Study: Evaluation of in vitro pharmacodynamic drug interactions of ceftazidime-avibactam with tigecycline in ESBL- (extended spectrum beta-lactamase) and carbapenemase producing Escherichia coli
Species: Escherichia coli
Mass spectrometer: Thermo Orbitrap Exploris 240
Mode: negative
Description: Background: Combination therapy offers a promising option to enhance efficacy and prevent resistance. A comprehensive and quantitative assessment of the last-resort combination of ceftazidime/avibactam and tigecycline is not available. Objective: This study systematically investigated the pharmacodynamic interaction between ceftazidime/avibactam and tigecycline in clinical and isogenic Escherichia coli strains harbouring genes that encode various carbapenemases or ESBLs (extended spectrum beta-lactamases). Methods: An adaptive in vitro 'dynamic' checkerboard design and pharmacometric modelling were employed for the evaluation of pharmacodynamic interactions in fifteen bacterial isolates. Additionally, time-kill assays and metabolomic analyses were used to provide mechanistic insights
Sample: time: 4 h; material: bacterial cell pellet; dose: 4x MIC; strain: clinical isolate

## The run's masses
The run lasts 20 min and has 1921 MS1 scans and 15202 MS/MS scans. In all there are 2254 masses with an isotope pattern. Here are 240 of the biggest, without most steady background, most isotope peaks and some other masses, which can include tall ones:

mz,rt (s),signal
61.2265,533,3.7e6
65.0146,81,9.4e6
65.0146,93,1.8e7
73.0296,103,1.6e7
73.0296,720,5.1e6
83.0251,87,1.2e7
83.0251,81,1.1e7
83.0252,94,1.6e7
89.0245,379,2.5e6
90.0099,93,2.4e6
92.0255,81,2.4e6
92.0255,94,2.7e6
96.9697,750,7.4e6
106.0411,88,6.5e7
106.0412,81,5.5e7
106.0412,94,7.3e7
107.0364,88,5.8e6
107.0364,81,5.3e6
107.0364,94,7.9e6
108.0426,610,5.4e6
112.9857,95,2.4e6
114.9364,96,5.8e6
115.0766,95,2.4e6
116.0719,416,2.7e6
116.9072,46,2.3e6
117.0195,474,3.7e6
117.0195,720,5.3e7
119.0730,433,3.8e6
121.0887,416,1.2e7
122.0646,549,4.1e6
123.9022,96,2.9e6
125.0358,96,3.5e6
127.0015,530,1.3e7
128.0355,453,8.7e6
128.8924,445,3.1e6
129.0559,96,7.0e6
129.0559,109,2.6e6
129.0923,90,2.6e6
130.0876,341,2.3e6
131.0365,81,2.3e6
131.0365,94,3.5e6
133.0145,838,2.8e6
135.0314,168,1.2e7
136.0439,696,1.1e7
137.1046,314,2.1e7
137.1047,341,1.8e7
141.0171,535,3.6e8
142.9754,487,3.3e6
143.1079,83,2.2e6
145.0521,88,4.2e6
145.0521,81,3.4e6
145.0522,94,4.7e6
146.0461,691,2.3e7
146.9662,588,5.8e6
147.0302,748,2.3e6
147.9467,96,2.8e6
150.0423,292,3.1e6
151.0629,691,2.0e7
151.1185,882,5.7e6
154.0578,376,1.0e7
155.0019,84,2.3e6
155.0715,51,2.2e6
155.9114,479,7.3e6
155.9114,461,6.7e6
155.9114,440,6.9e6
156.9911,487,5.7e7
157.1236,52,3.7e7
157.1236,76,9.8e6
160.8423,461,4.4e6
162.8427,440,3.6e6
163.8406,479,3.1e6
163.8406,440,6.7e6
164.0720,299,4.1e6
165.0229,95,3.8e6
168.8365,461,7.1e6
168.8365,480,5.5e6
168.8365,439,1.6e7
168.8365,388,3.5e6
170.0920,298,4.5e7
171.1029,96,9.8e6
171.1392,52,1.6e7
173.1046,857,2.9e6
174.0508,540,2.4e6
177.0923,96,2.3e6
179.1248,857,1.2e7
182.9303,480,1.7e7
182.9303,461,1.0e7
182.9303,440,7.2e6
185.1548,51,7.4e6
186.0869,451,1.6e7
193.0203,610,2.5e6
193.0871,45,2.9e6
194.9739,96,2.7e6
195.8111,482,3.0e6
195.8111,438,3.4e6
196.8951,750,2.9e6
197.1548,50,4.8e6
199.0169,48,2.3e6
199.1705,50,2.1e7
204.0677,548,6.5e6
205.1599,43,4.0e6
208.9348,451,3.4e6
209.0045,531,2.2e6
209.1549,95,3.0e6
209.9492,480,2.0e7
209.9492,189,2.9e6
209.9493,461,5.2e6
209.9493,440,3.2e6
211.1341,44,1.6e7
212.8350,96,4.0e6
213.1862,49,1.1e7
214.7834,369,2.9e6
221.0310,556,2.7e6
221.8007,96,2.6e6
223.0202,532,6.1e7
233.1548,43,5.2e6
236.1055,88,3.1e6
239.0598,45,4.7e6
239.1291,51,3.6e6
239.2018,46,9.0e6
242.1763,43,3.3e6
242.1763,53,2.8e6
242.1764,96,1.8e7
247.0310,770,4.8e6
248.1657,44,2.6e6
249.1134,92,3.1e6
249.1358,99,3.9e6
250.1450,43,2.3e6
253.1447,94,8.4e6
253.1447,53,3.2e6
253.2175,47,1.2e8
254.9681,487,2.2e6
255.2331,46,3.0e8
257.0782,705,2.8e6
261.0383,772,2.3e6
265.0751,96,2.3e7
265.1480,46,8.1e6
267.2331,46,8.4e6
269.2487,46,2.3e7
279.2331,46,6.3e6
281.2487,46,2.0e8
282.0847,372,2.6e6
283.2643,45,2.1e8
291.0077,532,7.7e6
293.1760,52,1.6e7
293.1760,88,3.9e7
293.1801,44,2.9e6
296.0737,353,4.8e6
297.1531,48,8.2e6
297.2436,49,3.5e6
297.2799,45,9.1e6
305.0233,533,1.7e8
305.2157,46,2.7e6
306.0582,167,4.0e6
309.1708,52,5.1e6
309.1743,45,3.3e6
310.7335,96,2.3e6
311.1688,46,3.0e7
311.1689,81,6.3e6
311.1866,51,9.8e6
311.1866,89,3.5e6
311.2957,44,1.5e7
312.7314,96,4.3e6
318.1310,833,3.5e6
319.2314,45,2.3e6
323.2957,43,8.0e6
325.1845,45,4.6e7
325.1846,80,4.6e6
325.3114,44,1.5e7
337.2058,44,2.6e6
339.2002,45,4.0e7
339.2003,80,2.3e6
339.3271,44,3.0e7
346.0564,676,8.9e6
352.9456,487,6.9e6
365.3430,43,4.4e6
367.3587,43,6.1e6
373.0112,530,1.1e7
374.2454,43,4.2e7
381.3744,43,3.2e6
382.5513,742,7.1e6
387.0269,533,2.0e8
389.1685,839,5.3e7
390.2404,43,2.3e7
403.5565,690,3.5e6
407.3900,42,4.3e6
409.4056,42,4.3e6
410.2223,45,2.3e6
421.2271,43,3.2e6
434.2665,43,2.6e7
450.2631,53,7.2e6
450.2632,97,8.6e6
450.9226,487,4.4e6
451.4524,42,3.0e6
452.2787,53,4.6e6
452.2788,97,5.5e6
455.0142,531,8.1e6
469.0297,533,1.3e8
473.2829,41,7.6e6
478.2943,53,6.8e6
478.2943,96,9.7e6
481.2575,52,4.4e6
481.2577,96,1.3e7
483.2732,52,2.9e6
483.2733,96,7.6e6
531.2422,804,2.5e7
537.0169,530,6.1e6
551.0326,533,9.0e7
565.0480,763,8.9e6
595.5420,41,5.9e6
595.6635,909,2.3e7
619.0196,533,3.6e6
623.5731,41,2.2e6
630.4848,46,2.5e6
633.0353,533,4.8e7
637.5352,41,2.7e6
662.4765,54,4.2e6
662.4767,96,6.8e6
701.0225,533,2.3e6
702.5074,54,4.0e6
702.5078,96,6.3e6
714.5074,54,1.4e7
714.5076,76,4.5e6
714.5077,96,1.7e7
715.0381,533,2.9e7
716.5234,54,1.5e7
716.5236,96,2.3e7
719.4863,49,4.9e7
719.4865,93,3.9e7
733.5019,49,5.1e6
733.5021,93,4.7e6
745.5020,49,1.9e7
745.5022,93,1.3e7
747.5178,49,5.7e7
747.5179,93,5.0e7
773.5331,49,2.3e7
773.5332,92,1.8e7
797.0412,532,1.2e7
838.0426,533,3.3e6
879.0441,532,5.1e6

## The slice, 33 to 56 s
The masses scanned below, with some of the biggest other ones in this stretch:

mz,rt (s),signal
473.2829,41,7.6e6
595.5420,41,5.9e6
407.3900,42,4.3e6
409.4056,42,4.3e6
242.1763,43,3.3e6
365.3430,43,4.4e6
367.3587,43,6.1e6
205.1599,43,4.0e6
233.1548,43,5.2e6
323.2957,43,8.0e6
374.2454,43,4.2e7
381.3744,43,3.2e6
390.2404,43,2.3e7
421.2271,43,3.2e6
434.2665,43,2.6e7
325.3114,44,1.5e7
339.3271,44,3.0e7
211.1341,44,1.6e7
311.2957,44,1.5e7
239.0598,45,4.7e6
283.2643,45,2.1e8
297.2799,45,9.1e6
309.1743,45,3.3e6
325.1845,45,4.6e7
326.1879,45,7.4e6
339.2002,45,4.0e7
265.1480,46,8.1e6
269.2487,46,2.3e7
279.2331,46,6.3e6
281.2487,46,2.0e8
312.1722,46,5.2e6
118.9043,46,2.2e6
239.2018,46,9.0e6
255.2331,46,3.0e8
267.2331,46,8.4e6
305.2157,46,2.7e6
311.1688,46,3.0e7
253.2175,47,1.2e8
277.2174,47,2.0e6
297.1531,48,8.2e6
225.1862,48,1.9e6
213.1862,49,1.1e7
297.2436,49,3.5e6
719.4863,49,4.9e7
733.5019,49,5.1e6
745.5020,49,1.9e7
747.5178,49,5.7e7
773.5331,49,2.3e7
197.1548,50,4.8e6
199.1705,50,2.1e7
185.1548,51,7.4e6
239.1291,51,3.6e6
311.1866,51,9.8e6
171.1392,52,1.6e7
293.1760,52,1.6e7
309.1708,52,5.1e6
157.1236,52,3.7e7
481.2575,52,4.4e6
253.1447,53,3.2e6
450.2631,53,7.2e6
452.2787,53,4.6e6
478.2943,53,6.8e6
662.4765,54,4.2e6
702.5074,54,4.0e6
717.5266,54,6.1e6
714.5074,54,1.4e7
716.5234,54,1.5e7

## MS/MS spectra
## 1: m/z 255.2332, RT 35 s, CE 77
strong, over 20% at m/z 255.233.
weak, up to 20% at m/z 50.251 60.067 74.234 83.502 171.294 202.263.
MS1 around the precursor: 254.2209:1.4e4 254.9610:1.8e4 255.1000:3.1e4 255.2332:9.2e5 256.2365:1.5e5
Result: The ion is C16H31O2-. This scan alone may not settle the call.

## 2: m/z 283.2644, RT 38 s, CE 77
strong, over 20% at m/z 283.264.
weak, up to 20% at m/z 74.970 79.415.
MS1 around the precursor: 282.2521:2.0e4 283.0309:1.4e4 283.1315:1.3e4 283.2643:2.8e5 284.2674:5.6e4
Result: Ion formula probably C18H35O2-. This scan alone may not settle the call.

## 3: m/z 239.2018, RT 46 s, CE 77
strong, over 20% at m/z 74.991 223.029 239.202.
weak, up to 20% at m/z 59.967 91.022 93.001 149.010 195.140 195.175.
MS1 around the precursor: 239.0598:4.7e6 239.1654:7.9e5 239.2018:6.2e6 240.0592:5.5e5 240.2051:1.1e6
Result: The ion is C15H27O2-. Some main peaks are unassigned, so the spectrum may be mixed.

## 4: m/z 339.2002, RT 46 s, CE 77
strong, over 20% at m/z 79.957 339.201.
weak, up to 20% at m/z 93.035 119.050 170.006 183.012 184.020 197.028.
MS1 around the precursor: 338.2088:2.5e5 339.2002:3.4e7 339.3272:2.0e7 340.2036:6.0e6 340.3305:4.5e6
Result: Reads as calcium adduct ion (CaC13H35N2O3S-). Confidence 0.50.

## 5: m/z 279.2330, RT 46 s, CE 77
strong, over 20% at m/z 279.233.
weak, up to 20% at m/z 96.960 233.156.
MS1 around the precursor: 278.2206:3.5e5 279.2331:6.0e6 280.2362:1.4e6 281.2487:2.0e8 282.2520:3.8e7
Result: The ion is C18H31O2-. This scan alone may not settle the call.

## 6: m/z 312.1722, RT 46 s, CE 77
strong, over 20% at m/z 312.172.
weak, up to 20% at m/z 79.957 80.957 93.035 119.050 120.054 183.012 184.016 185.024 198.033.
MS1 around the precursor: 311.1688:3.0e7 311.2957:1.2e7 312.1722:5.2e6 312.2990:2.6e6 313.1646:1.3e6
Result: Likely formula C17H28O3S ([M-H]-, ion C17H27O3S-). Confidence 0.93. Likely class: Benzene and substituted derivatives. The selected precursor is its M+1 isotope peak.

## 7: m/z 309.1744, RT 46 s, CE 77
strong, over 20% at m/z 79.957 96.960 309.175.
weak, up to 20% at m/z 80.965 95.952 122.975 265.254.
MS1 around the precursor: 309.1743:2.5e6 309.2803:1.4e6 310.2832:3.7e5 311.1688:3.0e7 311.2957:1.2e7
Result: [M-H]- of C14H30O5S; probably C12-ae1s (tentative), CCCCCCCCCCCCOCCOS(=O)(=O)O or a near isomer. Confidence 0.80.
Annotated peaks:
96.960 HO4S-
122.975 C2H3O4S-
309.175 precursor

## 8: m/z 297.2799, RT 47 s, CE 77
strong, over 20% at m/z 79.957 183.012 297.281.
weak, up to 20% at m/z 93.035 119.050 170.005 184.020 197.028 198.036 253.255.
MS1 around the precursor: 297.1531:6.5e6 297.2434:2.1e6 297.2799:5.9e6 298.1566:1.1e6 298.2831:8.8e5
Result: The ion is C19H37O2-. The spectrum may be mixed.

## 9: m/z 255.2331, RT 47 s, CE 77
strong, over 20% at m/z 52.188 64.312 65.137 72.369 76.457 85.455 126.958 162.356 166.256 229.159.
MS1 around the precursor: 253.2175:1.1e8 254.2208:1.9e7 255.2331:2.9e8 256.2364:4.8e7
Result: The ion is C16H31O2-. This scan alone may not settle the call. Some main peaks are unassigned, so the spectrum may be mixed.

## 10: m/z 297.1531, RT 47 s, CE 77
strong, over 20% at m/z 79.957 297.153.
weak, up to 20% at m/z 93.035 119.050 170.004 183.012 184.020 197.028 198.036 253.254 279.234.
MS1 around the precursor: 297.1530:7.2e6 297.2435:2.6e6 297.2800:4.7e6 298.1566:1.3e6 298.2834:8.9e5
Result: Tentatively 4-decan-3-ylbenzenesulfonic acid, CCCCCCCC(CC)c1ccc(S(=O)(=O)O)cc1 or a related isomer (C16H26O3S, [M-H]-). Confidence 0.51. Likely class: Benzene and substituted derivatives. The spectrum may be mixed.
Candidates for C16H26O3S [M-H]-, with the chance of each:
4-decan-3-ylbenzenesulfonic acid, CCCCCCCC(CC)c1ccc(S(=O)(=O)O)cc1: 26%
4-decan-5-ylbenzenesulfonic acid, CCCCCC(CCCC)c1ccc(S(=O)(=O)O)cc1: 13%
C10-LAS, CCCCCCC(CCC)c1ccc(S(=O)(=O)O)cc1: 10%
4-decan-2-ylbenzenesulfonic acid, CCCCCCCCC(C)c1ccc(S(=O)(=O)O)cc1: 9%
not listed: 42%
Annotated peaks:
93.035 C6H5O-
119.050 C8H7O-
183.012 C8H7O3S-
184.020 C8H8O3S-•
197.028 C9H9O3S-
297.153 precursor

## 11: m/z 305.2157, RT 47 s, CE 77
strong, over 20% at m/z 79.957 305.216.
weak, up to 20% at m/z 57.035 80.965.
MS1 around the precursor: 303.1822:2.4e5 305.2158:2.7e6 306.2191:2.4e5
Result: [M-H]- of C16H34O3S; probably 1-Hexadecanesulfonic acid, CCCCCCCCCCCCCCCCS(=O)(=O)O or a near isomer. Confidence 0.80.
Annotated peaks:
80.965 HO3S-
305.216 precursor

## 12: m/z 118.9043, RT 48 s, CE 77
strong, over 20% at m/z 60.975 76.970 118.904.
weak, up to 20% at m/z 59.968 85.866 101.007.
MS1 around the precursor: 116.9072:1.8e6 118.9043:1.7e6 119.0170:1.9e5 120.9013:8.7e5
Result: Reads as inorganic or metal-containing ion. Confidence 0.80.

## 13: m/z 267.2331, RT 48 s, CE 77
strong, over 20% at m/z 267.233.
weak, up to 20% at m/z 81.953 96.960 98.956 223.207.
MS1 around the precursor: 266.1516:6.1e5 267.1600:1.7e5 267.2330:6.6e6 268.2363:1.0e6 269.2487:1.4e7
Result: The ion is C17H31O2-. May be an in-source fragment.

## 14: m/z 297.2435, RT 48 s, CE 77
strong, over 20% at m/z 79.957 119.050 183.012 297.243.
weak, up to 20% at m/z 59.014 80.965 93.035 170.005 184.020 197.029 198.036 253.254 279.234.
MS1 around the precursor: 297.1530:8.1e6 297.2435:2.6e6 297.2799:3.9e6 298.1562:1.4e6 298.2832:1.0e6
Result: Likely formula C18H34O3 ([M-H]-, ion C18H33O3-). The spectrum may be mixed.

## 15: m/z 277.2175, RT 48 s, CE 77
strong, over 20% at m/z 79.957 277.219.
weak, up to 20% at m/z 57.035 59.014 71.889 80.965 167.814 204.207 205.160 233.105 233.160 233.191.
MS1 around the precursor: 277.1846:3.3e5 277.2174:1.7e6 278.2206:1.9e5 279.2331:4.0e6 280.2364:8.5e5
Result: Likely formula C18H30O2 ([M-H]-, ion C18H29O2-).

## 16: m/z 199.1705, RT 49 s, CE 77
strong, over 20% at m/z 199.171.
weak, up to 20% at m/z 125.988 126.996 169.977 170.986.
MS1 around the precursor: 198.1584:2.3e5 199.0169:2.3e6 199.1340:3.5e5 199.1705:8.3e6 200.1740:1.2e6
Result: The ion is C12H23O2-.

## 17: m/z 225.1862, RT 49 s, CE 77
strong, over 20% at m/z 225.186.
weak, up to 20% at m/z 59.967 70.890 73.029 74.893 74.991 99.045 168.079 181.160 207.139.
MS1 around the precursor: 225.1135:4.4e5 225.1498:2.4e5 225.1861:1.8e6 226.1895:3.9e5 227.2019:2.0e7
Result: Likely formula C14H26O2 ([M-H]-, ion C14H25O2-).

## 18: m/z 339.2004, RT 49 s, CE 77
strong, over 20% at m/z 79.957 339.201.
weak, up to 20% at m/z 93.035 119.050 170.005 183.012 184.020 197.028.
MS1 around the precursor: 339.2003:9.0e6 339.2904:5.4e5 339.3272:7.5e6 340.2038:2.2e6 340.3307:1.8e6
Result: Reads as calcium adduct ion (CaC13H35N2O3S-). Confidence 0.50.

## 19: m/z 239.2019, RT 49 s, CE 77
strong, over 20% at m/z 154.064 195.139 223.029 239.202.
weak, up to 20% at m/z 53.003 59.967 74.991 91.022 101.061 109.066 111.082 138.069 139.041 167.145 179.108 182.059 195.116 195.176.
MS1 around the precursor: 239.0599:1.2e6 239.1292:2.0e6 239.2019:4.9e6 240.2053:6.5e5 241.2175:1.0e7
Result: The ion is C15H27O2-.

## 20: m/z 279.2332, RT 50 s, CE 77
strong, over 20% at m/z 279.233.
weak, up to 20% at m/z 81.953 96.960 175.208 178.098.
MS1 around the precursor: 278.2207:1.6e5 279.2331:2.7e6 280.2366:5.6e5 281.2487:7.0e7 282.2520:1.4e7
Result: Ion formula probably C18H31O2-.

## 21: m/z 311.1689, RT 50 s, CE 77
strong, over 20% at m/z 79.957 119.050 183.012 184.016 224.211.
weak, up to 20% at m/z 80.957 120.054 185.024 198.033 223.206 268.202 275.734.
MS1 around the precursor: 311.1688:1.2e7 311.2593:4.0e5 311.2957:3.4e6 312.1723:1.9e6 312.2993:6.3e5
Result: Likely formula C17H28O3S ([M-H]-, ion C17H27O3S-). Confidence 0.92. Likely class: Benzene and substituted derivatives. This scan alone may not settle the call.
Candidates for C17H28O3S [M-H]-, with the chance of each:
4-undecan-3-ylbenzenesulfonic acid, CCCCCCCCC(CC)c1ccc(S(=O)(=O)O)cc1: 7%
4-undecan-2-ylbenzenesulfonic acid, CCCCCCCCCC(C)c1ccc(S(=O)(=O)O)cc1: 7%
not listed: 86%
Annotated peaks:
119.050 C8H7O-
183.012 C8H7O3S-
223.206 C15H27O- loss of C2O2S

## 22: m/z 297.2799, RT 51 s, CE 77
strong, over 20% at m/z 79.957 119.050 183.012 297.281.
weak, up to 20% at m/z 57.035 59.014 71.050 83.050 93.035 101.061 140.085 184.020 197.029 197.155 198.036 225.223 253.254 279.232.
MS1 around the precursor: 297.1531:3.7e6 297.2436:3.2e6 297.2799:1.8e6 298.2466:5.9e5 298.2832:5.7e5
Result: The ion is C19H37O2-. The spectrum may be mixed.

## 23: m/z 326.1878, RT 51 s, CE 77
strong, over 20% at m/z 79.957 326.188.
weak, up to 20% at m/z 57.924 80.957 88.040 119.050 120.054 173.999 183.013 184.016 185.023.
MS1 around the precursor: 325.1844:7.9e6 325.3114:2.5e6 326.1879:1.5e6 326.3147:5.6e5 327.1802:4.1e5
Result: Likely formula C18H30O3S ([M-H]-, ion C18H29O3S-). The selected precursor is its M+1 isotope peak. Confidence 0.92.

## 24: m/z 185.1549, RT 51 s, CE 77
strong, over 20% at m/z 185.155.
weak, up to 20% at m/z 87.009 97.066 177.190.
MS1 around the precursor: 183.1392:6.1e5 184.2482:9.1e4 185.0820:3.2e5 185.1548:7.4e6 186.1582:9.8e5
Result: Likely formula C11H22O2 ([M-H]-, ion C11H21O2-).

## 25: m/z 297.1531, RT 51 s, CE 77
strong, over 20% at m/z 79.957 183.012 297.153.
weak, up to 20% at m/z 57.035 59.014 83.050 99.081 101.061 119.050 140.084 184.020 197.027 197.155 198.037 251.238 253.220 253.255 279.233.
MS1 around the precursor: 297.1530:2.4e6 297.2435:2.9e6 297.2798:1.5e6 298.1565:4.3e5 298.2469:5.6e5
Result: Tentatively 4-decan-3-ylbenzenesulfonic acid, CCCCCCCC(CC)c1ccc(S(=O)(=O)O)cc1 or a related isomer (C16H26O3S, [M-H]-). Confidence 0.50. Likely class: Benzene and substituted derivatives. The spectrum may be mixed.
Candidates for C16H26O3S [M-H]-, with the chance of each:
4-decan-3-ylbenzenesulfonic acid, CCCCCCCC(CC)c1ccc(S(=O)(=O)O)cc1: 26%
4-decan-5-ylbenzenesulfonic acid, CCCCCC(CCCC)c1ccc(S(=O)(=O)O)cc1: 13%
C10-LAS, CCCCCCC(CCC)c1ccc(S(=O)(=O)O)cc1: 10%
4-decan-2-ylbenzenesulfonic acid, CCCCCCCCC(C)c1ccc(S(=O)(=O)O)cc1: 9%
not listed: 42%
Annotated peaks:
57.035 C3H5O-
59.014 C2H3O2-
83.050 C5H7O-
101.061 C5H9O2-
119.050 C8H7O-
183.012 C8H7O3S-
184.020 C8H8O3S-•
197.027 C9H9O3S-
197.155 C12H21O2- loss of C4H4OS
297.153 precursor

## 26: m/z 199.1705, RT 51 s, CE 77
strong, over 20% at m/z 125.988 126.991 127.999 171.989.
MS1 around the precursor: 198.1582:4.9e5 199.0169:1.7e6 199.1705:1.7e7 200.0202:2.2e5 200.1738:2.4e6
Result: Likely formula C12H24O2 ([M-H]-, ion C12H23O2-). Some main peaks are unassigned, so the spectrum may be mixed.

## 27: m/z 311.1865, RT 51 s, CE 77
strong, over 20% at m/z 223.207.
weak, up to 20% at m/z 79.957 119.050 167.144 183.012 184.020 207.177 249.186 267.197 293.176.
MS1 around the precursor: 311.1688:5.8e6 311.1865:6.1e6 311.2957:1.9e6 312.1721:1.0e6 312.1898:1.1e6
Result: Likely formula C17H28O5 ([M-H]-, ion C17H27O5-). Confidence 0.86. The spectrum may be mixed.
Candidates for C17H28O5 [M-H]-, with the chance of each:
11-(2-hydroxy-3,4-dimethyl-5-oxofuran-2-yl)undecanoic acid, CC1=C(C)C(O)(CCCCCCCCCCC(=O)O)OC1=O: 19%
COC(C)(C)CCCC(C)CC=C(C(=O)O)C(C)=CC(=O)O: 15%
5-oxo-2-(1-oxododecan-2-yl)oxolane-2-carboxylic acid, CCCCCCCCCCC(C=O)C1(C(=O)O)CCC(=O)O1: 3%
not listed: 63%
Annotated peaks:
119.050 C8H7O-
223.207 C15H27O- loss of C2O4
249.186 C16H25O2- loss of CH2O3
267.197 C16H27O3- loss of CO2

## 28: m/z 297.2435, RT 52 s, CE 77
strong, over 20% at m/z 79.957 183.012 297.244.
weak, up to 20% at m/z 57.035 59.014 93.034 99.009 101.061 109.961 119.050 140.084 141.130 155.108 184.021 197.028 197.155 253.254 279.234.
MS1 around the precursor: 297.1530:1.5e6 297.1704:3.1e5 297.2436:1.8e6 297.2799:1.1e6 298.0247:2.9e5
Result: Likely formula C18H34O3 ([M-H]-, ion C18H33O3-). The spectrum may be mixed.

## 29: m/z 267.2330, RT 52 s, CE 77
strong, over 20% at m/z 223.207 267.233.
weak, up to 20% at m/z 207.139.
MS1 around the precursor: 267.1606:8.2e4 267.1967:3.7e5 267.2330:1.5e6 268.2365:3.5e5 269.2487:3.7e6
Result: The ion is C17H31O2-. This scan alone may not settle the call. Confidence 0.96.
Annotated peaks:
223.207 C15H27O- loss of C2H4O
267.233 precursor

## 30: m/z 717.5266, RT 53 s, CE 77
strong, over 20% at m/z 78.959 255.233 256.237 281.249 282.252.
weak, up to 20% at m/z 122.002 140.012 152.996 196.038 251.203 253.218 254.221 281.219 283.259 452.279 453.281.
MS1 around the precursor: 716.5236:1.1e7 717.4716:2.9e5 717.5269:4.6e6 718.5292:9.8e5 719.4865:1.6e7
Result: A weak lead: PE 34:1, C39H76NO8P, [M-H]-. The selected precursor is its M+1 isotope peak. Confidence 0.51.

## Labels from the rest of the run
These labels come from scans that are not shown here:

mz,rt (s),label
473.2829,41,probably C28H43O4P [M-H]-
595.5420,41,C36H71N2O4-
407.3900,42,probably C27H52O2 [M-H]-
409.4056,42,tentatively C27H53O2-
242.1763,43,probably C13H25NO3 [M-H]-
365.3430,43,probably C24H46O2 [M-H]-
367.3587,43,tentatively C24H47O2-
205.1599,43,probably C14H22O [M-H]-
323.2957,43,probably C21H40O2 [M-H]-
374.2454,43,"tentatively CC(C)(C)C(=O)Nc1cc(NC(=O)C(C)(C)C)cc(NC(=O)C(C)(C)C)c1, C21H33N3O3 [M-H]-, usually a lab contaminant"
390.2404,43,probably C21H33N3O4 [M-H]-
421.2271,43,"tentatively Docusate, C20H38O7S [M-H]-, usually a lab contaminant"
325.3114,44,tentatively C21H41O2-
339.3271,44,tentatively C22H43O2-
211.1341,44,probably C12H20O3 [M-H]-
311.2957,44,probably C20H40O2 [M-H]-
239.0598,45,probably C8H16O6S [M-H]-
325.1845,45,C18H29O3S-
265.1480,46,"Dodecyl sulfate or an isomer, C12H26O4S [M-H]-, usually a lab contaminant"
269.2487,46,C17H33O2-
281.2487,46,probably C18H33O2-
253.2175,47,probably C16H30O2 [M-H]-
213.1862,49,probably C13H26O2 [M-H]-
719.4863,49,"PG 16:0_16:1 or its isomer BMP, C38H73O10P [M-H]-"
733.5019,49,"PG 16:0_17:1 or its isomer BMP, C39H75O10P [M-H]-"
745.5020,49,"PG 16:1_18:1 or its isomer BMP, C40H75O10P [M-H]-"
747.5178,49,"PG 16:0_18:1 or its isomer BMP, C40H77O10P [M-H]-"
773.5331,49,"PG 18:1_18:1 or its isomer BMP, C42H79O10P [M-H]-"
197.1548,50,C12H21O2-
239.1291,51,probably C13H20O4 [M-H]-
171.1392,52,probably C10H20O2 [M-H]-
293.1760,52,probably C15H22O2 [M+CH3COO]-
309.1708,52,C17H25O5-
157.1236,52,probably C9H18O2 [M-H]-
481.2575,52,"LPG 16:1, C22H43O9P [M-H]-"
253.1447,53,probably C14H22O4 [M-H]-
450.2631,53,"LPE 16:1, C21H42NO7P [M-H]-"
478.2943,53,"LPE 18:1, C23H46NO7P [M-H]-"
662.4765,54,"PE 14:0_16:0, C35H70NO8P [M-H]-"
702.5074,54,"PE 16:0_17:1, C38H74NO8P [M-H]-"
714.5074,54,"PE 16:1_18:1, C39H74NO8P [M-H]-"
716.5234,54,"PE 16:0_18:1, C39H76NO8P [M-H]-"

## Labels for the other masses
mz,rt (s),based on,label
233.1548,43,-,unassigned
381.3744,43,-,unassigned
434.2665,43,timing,"probably [M+CH3COO]- of the molecule that gives 374.2454 (C21H33N3O3), usually a lab contaminant"
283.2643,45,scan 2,tentatively C18H35O2-
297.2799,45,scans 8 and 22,probably C19H37O2- (the spectrum may be mixed)
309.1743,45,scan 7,"likely C12-ae1s (tentative) or an isomer, C14H30O5S [M-H]-, usually a lab contaminant"
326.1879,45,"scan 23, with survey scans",probably an isotope peak of 325.1845
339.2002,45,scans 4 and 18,probably a calcium adduct ion
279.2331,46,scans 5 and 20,probably C18H31O2-
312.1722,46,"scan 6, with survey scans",probably an isotope peak of 311.1688
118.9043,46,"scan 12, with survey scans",probably an isotope peak of 116.9072
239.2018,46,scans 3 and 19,probably C15H27O2- (the spectrum may be mixed)
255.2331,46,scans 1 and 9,probably C16H31O2-
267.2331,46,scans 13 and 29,probably C17H31O2-
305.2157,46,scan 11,"likely 1-Hexadecanesulfonic acid or an isomer, C16H34O3S [M-H]-, usually a lab contaminant"
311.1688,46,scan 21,probably C17H28O3S [M-H]-
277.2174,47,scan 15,probably C18H30O2 [M-H]-
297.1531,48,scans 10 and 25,"tentatively 4-decan-3-ylbenzenesulfonic acid or an isomer, C16H26O3S [M-H]- (the spectrum may be mixed), usually a lab contaminant"
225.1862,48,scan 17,probably C14H26O2 [M-H]-
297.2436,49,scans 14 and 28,probably C18H34O3 [M-H]- (the spectrum may be mixed)
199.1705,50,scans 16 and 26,probably C12H24O2 [M-H]- (the spectrum may be mixed)
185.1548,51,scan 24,probably C11H22O2 [M-H]-
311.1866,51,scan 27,probably C17H28O5 [M-H]- (the spectrum may be mixed)
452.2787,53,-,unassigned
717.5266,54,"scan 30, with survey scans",probably an isotope peak of 716.5234

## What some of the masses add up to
- At 43 s, 2 masses probably come from one molecule, tentatively CC(C)(C)C(=O)Nc1cc(NC(=O)C(C)(C)C)cc(NC(=O)C(C)(C)C)c1 (C21H33N3O3), usually a lab contaminant: 374.2454 [M-H]- and 434.2665 [M+CH3COO]-.